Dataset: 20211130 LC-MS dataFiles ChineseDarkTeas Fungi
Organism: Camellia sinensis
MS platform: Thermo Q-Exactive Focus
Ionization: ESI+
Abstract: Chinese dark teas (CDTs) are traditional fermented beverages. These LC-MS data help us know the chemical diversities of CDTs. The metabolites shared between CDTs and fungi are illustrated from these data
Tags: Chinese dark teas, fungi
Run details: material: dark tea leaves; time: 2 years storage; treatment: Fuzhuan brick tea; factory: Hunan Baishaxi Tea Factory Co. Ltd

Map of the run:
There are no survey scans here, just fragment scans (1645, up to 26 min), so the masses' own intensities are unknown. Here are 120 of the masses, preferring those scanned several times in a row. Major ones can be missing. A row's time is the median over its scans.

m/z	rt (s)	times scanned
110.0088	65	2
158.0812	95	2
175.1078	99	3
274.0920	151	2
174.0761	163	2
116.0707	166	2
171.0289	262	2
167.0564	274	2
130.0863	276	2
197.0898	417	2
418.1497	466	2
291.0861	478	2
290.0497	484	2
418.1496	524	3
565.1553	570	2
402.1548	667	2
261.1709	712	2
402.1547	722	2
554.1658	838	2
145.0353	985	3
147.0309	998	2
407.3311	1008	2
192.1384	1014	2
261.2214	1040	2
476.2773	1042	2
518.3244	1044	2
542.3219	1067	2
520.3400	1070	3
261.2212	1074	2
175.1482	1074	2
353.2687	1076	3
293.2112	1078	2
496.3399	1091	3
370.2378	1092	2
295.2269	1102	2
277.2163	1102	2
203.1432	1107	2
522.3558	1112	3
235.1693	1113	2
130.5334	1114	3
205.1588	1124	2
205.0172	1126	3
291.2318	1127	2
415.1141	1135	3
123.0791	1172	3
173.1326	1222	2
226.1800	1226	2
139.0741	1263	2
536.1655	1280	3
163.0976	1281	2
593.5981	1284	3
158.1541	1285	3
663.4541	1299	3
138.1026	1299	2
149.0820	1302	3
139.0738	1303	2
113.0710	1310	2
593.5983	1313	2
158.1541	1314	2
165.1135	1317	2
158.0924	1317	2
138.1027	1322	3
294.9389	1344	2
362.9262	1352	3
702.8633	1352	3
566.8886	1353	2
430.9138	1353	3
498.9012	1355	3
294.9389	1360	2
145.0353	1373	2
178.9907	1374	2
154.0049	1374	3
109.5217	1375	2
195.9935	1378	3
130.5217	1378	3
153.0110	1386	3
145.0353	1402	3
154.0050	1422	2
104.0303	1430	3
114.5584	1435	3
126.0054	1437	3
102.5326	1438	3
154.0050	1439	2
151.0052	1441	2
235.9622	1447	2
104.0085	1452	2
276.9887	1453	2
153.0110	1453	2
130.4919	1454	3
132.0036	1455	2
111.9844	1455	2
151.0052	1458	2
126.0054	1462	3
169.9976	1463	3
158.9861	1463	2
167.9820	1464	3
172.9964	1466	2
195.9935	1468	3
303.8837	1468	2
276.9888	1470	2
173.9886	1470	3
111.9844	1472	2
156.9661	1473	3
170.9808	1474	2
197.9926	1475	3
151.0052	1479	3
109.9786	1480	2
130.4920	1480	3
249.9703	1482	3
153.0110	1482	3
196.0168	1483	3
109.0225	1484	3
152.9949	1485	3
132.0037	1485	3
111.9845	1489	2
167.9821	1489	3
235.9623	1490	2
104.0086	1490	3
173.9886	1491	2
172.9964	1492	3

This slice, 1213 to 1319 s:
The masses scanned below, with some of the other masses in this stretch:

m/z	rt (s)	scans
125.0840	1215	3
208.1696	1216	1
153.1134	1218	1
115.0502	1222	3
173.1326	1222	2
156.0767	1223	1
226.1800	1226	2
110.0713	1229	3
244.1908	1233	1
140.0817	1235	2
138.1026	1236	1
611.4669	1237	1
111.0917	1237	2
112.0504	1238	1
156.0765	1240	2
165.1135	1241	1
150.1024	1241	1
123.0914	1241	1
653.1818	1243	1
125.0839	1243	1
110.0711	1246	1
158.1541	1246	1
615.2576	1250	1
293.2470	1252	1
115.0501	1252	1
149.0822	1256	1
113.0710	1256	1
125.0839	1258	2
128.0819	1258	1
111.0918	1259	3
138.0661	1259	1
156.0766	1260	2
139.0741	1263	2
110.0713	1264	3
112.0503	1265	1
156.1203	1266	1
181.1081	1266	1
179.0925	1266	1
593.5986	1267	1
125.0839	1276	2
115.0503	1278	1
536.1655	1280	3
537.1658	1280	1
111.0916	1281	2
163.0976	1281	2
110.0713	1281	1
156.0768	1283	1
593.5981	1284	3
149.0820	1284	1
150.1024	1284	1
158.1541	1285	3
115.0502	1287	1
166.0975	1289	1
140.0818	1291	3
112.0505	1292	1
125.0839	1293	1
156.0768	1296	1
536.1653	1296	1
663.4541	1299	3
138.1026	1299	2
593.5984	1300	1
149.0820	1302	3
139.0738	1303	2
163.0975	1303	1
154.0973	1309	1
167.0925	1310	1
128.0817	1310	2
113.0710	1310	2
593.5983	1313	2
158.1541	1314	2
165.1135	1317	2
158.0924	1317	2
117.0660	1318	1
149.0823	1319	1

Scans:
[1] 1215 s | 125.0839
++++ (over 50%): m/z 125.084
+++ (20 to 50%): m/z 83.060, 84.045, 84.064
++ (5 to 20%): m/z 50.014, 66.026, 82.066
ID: Small ions: 84.045 C4H6NO+, 83.060 C4H7N2+, 82.066 C5H8N+.

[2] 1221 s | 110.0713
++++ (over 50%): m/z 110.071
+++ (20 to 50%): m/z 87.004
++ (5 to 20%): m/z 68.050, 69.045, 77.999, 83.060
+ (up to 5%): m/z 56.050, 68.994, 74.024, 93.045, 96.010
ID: Tentative composition C5H8N3+.

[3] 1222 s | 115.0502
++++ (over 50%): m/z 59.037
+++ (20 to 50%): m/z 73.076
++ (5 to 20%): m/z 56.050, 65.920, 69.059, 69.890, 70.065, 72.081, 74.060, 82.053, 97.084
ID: Tentative composition C4H7N2O2+.
Peak assignments:
56.050 = C3H6N+ (loss of CHNO2)

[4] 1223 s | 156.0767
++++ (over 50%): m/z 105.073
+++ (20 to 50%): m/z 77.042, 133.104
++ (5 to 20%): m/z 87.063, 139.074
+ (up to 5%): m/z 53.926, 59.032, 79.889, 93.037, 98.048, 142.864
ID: Tentative composition C6H10N3O2+. Much of the strong signal is not assigned to this ion.

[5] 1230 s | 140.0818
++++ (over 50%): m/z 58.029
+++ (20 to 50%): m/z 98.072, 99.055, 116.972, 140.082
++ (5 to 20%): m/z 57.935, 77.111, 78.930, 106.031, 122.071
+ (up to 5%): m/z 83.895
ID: Ion C6H10N3O+, likely [M+H]+ of C6H9N3O; structure open.
Candidates for C6H9N3O [M+H]+, with the chance of each:
2-methoxy-4,6-dimethyl-1,3,5-triazine, COc1nc(C)nc(C)n1 (15%)
not listed (85%)
Peak assignments:
58.029 = C2H4NO+ (loss of C4H6N2)
98.072 = C4H8N3+ (loss of C2H2O)
99.055 = C4H7N2O+ (loss of C2H3N)
122.071 = C6H8N3+ (loss of H2O)
140.082 = C6H10N3O+ precursor

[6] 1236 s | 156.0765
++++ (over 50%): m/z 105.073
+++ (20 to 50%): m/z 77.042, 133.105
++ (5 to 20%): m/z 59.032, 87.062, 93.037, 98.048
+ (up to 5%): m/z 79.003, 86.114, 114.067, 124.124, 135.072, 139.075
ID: Tentative composition C6H10N3O2+. This scan alone may not settle the call. Much of the strong signal is not assigned to this ion.

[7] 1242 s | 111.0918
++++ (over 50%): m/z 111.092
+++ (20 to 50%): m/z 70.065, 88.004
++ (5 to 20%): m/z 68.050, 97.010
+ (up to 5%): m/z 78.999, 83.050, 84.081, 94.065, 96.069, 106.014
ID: Composition C6H11N2+; not identified further.

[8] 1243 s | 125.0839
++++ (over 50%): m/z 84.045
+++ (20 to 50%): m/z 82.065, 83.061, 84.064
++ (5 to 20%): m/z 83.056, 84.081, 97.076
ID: Small ions: 97.076 C5H9N2+, 84.081 C5H10N+, 84.045 C4H6NO+, 83.061 C4H7N2+, 82.065 C5H8N+.

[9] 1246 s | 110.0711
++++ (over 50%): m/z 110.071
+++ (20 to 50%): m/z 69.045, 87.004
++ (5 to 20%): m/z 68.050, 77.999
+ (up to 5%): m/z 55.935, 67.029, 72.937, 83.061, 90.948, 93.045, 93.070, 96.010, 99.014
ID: Tentative composition C5H8N3+.

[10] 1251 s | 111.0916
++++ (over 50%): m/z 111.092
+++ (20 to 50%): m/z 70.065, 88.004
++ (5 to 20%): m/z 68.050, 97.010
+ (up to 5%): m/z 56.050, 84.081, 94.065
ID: Composition C6H11N2+; not identified further.

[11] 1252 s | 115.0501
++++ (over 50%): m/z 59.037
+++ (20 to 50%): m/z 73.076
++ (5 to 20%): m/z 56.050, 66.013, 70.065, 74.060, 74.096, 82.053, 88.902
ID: Tentative composition C4H7N2O2+.
Peak assignments:
56.050 = C3H6N+ (loss of CHNO2)

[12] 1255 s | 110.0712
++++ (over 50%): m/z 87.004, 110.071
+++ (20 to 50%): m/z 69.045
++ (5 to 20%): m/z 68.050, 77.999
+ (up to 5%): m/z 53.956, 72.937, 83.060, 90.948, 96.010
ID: Tentative composition C5H8N3+.

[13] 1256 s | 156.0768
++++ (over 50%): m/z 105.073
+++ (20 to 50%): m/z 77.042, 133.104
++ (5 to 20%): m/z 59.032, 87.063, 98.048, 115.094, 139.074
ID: Tentative composition C6H10N3O2+. Much of the strong signal is not assigned to this ion.

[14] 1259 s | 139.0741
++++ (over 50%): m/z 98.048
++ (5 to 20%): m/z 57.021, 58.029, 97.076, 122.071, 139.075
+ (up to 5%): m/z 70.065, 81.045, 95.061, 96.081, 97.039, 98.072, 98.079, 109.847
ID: Small ions: 122.071 C6H8N3+, 97.076 C5H9N2+.

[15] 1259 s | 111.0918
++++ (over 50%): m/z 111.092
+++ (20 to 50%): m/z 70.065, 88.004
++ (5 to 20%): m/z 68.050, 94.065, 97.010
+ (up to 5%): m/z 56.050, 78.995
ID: Composition C6H11N2+; not identified further.

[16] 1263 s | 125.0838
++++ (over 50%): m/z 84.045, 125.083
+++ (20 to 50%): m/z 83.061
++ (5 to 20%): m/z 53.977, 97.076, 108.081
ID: Small ions: 108.081 C7H10N+, 97.076 C5H9N2+, 84.045 C4H6NO+, 83.061 C4H7N2+.

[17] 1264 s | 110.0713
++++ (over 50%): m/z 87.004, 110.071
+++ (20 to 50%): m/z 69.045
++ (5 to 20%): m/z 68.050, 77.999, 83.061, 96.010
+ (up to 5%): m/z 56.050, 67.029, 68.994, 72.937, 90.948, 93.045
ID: Tentative composition C5H8N3+.

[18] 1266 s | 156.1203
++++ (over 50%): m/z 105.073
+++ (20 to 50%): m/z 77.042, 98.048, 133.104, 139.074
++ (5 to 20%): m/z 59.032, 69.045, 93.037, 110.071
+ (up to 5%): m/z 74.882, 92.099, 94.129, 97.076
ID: Unknown.

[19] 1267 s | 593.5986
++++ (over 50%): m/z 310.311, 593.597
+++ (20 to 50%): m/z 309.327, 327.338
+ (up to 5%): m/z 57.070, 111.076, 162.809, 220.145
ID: Tentatively CCCCCCCCCCCCCCCCCC(=O)NCCNC(=O)CCCCCCCCCCCCCCCCC or a related isomer (C38H76N2O2, [M+H]+).
Peak assignments:
57.070 = C4H9+
309.327 = C20H41N2+
310.311 = C20H40NO+
327.338 = C20H43N2O+
593.597 = C38H77N2O2+ precursor

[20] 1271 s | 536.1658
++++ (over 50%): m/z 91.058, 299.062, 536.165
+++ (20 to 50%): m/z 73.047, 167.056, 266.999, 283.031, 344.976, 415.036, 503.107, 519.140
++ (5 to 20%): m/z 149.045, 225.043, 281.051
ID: Neutral losses: NH3 to 519.140. Small ions: 149.045 C5H9O5+.

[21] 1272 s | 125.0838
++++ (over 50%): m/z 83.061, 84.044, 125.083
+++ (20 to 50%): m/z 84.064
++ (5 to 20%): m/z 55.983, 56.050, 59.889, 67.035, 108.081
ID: Small ions: 84.044 C4H6NO+, 83.061 C4H7N2+, 56.050 C3H6N+.

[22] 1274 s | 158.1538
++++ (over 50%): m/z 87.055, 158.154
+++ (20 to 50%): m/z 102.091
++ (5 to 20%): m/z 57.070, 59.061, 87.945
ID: Ion C9H20NO+, likely [M+H]+ of C9H19NO; structure open.

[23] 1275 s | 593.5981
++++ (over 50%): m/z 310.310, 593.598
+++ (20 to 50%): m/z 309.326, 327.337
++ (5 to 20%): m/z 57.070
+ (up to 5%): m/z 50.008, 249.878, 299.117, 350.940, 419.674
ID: Tentatively CCCCCCCCCCCCCCCCCC(=O)NCCNC(=O)CCCCCCCCCCCCCCCCC or a related isomer (C38H76N2O2, [M+H]+). Likely class: Fatty Acyls.
Peak assignments:
57.070 = C4H9+
309.326 = C20H41N2+
310.310 = C20H40NO+
327.337 = C20H43N2O+
593.598 = C38H77N2O2+ precursor

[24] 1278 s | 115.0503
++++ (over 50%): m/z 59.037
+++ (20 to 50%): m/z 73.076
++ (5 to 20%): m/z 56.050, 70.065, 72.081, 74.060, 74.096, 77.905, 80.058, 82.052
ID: Tentative composition C4H7N2O2+.
Peak assignments:
56.050 = C3H6N+ (loss of CHNO2)

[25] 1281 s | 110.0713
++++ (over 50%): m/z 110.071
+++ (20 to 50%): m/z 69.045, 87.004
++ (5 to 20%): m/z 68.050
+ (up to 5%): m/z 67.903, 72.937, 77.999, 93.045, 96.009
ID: Tentative composition C5H8N3+.

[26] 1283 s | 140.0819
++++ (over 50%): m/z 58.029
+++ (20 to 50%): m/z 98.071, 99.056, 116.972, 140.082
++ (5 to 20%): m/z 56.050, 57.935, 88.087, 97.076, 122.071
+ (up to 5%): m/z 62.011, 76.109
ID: Ion C6H10N3O+, likely [M+H]+ of C6H9N3O; structure open.
Candidates for C6H9N3O [M+H]+, with the chance of each:
2-methoxy-4,6-dimethyl-1,3,5-triazine, COc1nc(C)nc(C)n1 (15%)
not listed (85%)
Peak assignments:
56.050 = C3H6N+ (loss of C3H4N2O)
58.029 = C2H4NO+ (loss of C4H6N2)
97.076 = C5H9N2+ (loss of HNCO)
98.071 = C4H8N3+ (loss of C2H2O)
99.056 = C4H7N2O+ (loss of C2H3N)
122.071 = C6H8N3+ (loss of H2O)
140.082 = C6H10N3O+ precursor

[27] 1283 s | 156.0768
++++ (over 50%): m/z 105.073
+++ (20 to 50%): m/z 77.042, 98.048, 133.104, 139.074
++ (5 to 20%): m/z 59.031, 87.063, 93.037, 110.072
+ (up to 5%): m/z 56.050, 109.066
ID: Tentative composition C6H10N3O2+. This scan alone may not settle the call. Much of the strong signal is not assigned to this ion.

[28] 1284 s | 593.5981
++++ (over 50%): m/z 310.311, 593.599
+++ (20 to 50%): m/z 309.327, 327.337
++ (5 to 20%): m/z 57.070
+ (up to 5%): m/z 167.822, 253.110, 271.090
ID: Tentatively CCCCCCCCCCCCCCCCCC(=O)NCCNC(=O)CCCCCCCCCCCCCCCCC or a related isomer (C38H76N2O2, [M+H]+).
Peak assignments:
57.070 = C4H9+
309.327 = C20H41N2+
310.311 = C20H40NO+
327.337 = C20H43N2O+
593.599 = C38H77N2O2+ precursor

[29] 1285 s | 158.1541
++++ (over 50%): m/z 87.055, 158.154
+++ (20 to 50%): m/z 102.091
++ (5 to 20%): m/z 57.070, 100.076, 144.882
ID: Ion C9H20NO+, likely [M+H]+ of C9H19NO; structure open.

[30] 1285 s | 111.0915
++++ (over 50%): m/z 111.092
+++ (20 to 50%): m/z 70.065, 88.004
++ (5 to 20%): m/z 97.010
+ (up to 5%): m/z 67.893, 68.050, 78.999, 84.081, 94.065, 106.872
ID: Composition C6H11N2+; not identified further.

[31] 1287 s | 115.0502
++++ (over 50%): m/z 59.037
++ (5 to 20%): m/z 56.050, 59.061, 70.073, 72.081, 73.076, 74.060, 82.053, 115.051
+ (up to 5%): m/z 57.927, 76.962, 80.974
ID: Tentative composition C4H7N2O2+.
Peak assignments:
56.050 = C3H6N+ (loss of CHNO2)
59.061 = C2H7N2+ (loss of C2O2)
115.051 = C4H7N2O2+ precursor

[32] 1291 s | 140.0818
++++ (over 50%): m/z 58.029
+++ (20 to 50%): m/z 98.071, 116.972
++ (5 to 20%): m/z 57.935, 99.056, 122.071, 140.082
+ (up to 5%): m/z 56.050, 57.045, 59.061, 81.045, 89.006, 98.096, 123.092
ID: Ion C6H10N3O+, likely [M+H]+ of C6H9N3O; structure open.
Candidates for C6H9N3O [M+H]+, with the chance of each:
2-methoxy-4,6-dimethyl-1,3,5-triazine, COc1nc(C)nc(C)n1 (15%)
not listed (85%)
Peak assignments:
58.029 = C2H4NO+ (loss of C4H6N2)
98.071 = C4H8N3+ (loss of C2H2O)
99.056 = C4H7N2O+ (loss of C2H3N)
122.071 = C6H8N3+ (loss of H2O)
140.082 = C6H10N3O+ precursor

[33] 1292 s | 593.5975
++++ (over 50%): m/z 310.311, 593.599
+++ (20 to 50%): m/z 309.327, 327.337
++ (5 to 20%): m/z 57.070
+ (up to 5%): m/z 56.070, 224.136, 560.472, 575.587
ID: Tentatively CCCCCCCCCCCCCCCCCC(=O)NCCNC(=O)CCCCCCCCCCCCCCCCC or a related isomer (C38H76N2O2, [M+H]+).
Peak assignments:
57.070 = C4H9+
309.327 = C20H41N2+
310.311 = C20H40NO+
327.337 = C20H43N2O+
593.599 = C38H77N2O2+ precursor

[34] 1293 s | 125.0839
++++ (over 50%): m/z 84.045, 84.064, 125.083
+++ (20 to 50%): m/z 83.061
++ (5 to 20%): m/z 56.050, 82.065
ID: Small ions: 84.045 C4H6NO+, 83.061 C4H7N2+, 82.065 C5H8N+, 56.050 C3H6N+.

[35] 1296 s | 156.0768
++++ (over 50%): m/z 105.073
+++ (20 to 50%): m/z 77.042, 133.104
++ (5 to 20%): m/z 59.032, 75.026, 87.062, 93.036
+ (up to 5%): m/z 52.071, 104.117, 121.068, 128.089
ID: Tentative composition C6H10N3O2+. Much of the strong signal is not assigned to this ion.

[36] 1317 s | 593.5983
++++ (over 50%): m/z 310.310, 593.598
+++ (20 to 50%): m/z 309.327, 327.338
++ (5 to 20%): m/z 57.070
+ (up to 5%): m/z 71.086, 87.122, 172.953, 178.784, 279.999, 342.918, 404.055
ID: Tentatively CCCCCCCCCCCCCCCCCC(=O)NCCNC(=O)CCCCCCCCCCCCCCCCC or a related isomer (C38H76N2O2, [M+H]+).
Peak assignments:
57.070 = C4H9+
71.086 = C5H11+
309.327 = C20H41N2+
310.310 = C20H40NO+
327.338 = C20H43N2O+
593.598 = C38H77N2O2+ precursor

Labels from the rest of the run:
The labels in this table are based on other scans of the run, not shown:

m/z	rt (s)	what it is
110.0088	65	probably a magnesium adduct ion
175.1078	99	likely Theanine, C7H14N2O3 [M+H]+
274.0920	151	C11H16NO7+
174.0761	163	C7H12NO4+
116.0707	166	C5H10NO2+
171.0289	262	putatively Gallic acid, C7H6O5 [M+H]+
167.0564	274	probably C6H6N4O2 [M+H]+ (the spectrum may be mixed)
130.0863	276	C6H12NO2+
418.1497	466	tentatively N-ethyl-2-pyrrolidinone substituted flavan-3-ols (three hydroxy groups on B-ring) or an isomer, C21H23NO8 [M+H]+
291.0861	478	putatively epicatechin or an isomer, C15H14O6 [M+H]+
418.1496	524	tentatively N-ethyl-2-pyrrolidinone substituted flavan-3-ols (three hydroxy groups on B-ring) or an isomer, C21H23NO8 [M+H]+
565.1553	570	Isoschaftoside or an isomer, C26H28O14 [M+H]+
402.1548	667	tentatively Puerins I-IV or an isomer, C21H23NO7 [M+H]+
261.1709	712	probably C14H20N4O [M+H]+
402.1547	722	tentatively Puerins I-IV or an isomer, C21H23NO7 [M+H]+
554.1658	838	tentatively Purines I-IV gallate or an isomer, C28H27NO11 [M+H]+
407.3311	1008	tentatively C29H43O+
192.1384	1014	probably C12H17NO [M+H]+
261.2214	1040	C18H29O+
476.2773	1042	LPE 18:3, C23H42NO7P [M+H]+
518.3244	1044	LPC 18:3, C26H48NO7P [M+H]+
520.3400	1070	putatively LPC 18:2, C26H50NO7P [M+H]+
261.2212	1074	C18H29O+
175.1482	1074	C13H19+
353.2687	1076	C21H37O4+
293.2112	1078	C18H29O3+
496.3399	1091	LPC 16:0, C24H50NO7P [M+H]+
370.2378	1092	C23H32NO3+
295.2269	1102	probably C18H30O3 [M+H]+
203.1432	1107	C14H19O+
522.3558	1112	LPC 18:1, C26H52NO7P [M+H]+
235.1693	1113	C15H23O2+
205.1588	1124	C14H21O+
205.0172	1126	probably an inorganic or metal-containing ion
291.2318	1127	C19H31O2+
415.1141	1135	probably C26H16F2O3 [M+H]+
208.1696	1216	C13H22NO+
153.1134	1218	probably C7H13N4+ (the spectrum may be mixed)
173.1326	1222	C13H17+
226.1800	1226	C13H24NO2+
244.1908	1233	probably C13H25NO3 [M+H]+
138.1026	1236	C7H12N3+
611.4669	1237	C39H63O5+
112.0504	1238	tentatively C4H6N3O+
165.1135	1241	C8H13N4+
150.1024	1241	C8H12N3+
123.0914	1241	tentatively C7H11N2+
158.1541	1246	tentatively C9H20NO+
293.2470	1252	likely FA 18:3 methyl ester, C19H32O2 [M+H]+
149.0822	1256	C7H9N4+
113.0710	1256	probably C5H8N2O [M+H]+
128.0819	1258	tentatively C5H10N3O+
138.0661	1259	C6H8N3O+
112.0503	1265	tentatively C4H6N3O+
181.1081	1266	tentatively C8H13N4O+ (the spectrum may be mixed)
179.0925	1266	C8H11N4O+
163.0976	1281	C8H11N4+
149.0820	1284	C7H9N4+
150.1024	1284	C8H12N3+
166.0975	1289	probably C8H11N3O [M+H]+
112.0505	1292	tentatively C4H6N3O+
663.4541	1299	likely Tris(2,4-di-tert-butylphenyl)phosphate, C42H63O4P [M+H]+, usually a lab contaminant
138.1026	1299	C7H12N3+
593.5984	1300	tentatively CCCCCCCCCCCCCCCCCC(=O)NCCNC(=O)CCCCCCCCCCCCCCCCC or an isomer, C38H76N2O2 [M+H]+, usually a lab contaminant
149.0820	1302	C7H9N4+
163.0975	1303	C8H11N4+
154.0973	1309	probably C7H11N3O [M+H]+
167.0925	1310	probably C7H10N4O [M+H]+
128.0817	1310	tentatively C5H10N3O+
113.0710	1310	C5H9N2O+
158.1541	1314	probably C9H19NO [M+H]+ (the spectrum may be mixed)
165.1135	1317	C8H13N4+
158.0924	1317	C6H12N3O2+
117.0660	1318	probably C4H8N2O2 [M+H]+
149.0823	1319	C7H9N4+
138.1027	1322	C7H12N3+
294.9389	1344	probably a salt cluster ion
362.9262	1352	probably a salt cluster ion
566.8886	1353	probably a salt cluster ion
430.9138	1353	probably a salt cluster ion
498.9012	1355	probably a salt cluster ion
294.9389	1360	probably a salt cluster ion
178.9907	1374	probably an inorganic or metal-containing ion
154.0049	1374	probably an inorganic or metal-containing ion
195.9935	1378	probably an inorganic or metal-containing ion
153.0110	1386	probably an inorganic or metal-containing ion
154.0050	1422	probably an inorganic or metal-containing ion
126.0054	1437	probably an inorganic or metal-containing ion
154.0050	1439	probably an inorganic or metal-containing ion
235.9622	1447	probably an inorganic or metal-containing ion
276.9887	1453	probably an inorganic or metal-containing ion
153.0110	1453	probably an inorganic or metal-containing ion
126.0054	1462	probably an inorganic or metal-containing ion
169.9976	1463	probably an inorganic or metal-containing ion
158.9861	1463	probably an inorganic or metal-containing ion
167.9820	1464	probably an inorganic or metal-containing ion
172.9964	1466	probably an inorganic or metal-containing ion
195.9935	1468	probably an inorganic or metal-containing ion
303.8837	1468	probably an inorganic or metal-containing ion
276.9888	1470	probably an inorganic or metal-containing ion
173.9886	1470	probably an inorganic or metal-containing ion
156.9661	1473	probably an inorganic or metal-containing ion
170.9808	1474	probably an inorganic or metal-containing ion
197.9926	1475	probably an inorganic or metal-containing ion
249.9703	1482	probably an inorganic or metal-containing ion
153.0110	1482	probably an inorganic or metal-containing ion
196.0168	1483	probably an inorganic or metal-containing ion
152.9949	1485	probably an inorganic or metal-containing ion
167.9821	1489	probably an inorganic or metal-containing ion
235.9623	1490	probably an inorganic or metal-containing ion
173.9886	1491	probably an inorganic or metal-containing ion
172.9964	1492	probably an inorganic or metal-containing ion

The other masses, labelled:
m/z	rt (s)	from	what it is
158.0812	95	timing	probably [M+H-NH3]+ of the molecule that gives 175.1078 (likely Theanine)
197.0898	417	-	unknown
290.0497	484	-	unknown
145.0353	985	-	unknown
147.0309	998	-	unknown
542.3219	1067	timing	probably [M+Na]+ of the molecule that gives 520.3400 (putatively LPC 18:2)
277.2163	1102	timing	probably [M+H-H2O]+ of the molecule that gives 295.2269 (C18H30O3)
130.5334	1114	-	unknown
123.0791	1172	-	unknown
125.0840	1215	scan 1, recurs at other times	unknown (perhaps background, or a peak's tail)
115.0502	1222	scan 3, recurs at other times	tentatively C4H7N2O2+ (perhaps background, or a peak's tail)
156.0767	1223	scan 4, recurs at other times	tentatively C6H10N3O2+ (the spectrum may be mixed) (perhaps background, or a peak's tail)
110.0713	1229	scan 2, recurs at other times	tentatively C5H8N3+ (perhaps background, or a peak's tail)
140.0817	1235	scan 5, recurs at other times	probably C6H9N3O [M+H]+ (perhaps background, or a peak's tail)
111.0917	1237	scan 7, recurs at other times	probably C6H11N2+ (perhaps background, or a peak's tail)
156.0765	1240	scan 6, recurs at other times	tentatively C6H10N3O2+ (the spectrum may be mixed) (perhaps background, or a peak's tail)
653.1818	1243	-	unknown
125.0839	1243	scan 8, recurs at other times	unknown (perhaps background, or a peak's tail)
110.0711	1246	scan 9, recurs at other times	tentatively C5H8N3+ (perhaps background, or a peak's tail)
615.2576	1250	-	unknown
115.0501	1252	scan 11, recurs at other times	tentatively C4H7N2O2+ (perhaps background, or a peak's tail)
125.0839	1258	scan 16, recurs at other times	unknown (perhaps background, or a peak's tail)
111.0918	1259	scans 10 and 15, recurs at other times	probably C6H11N2+ (perhaps background, or a peak's tail)
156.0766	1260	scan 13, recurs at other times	tentatively C6H10N3O2+ (the spectrum may be mixed) (perhaps background, or a peak's tail)
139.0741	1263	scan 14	unknown
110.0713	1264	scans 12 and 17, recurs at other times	tentatively C5H8N3+ (perhaps background, or a peak's tail)
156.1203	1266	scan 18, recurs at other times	unknown (perhaps background, or a peak's tail)
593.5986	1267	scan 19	tentatively CCCCCCCCCCCCCCCCCC(=O)NCCNC(=O)CCCCCCCCCCCCCCCCC or an isomer, C38H76N2O2 [M+H]+, usually a lab contaminant
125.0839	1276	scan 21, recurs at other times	unknown (perhaps background, or a peak's tail)
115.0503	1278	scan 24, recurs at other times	tentatively C4H7N2O2+ (perhaps background, or a peak's tail)
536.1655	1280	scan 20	unknown
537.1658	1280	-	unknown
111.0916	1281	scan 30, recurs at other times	probably C6H11N2+ (perhaps background, or a peak's tail)
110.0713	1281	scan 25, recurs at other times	tentatively C5H8N3+ (perhaps background, or a peak's tail)
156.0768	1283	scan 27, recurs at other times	tentatively C6H10N3O2+ (the spectrum may be mixed) (perhaps background, or a peak's tail)
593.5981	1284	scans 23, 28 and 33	tentatively CCCCCCCCCCCCCCCCCC(=O)NCCNC(=O)CCCCCCCCCCCCCCCCC or an isomer, C38H76N2O2 [M+H]+, usually a lab contaminant
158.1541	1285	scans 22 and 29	probably C9H19NO [M+H]+
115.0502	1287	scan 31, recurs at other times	tentatively C4H7N2O2+ (perhaps background, or a peak's tail)
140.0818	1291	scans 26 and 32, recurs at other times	probably C6H9N3O [M+H]+ (perhaps background, or a peak's tail)
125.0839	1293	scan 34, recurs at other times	unknown (perhaps background, or a peak's tail)
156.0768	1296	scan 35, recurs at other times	tentatively C6H10N3O2+ (the spectrum may be mixed) (perhaps background, or a peak's tail)
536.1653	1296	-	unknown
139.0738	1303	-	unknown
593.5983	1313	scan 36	tentatively CCCCCCCCCCCCCCCCCC(=O)NCCNC(=O)CCCCCCCCCCCCCCCCC or an isomer, C38H76N2O2 [M+H]+, usually a lab contaminant
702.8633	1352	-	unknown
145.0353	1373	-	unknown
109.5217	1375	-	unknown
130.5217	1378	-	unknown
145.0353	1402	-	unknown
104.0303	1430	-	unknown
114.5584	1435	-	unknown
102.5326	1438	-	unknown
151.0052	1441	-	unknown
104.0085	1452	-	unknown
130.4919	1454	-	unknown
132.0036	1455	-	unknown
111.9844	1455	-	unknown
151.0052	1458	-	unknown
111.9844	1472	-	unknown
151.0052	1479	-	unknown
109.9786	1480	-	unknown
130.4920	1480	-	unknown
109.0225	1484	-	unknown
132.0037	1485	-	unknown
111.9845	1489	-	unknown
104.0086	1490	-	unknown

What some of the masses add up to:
- At 99 s, 2 masses probably come from one molecule, likely Theanine (C7H14N2O3): 175.1078 [M+H]+ and 158.0812 [M+H-NH3]+.
- At 1070 s, 2 masses probably come from one molecule, putatively LPC 18:2 (C26H50NO7P): 520.3400 [M+H]+ and 542.3219 [M+Na]+.
- At 1102 s, 2 masses probably come from one molecule, C18H30O3: 295.2269 [M+H]+ and 277.2163 [M+H-H2O]+.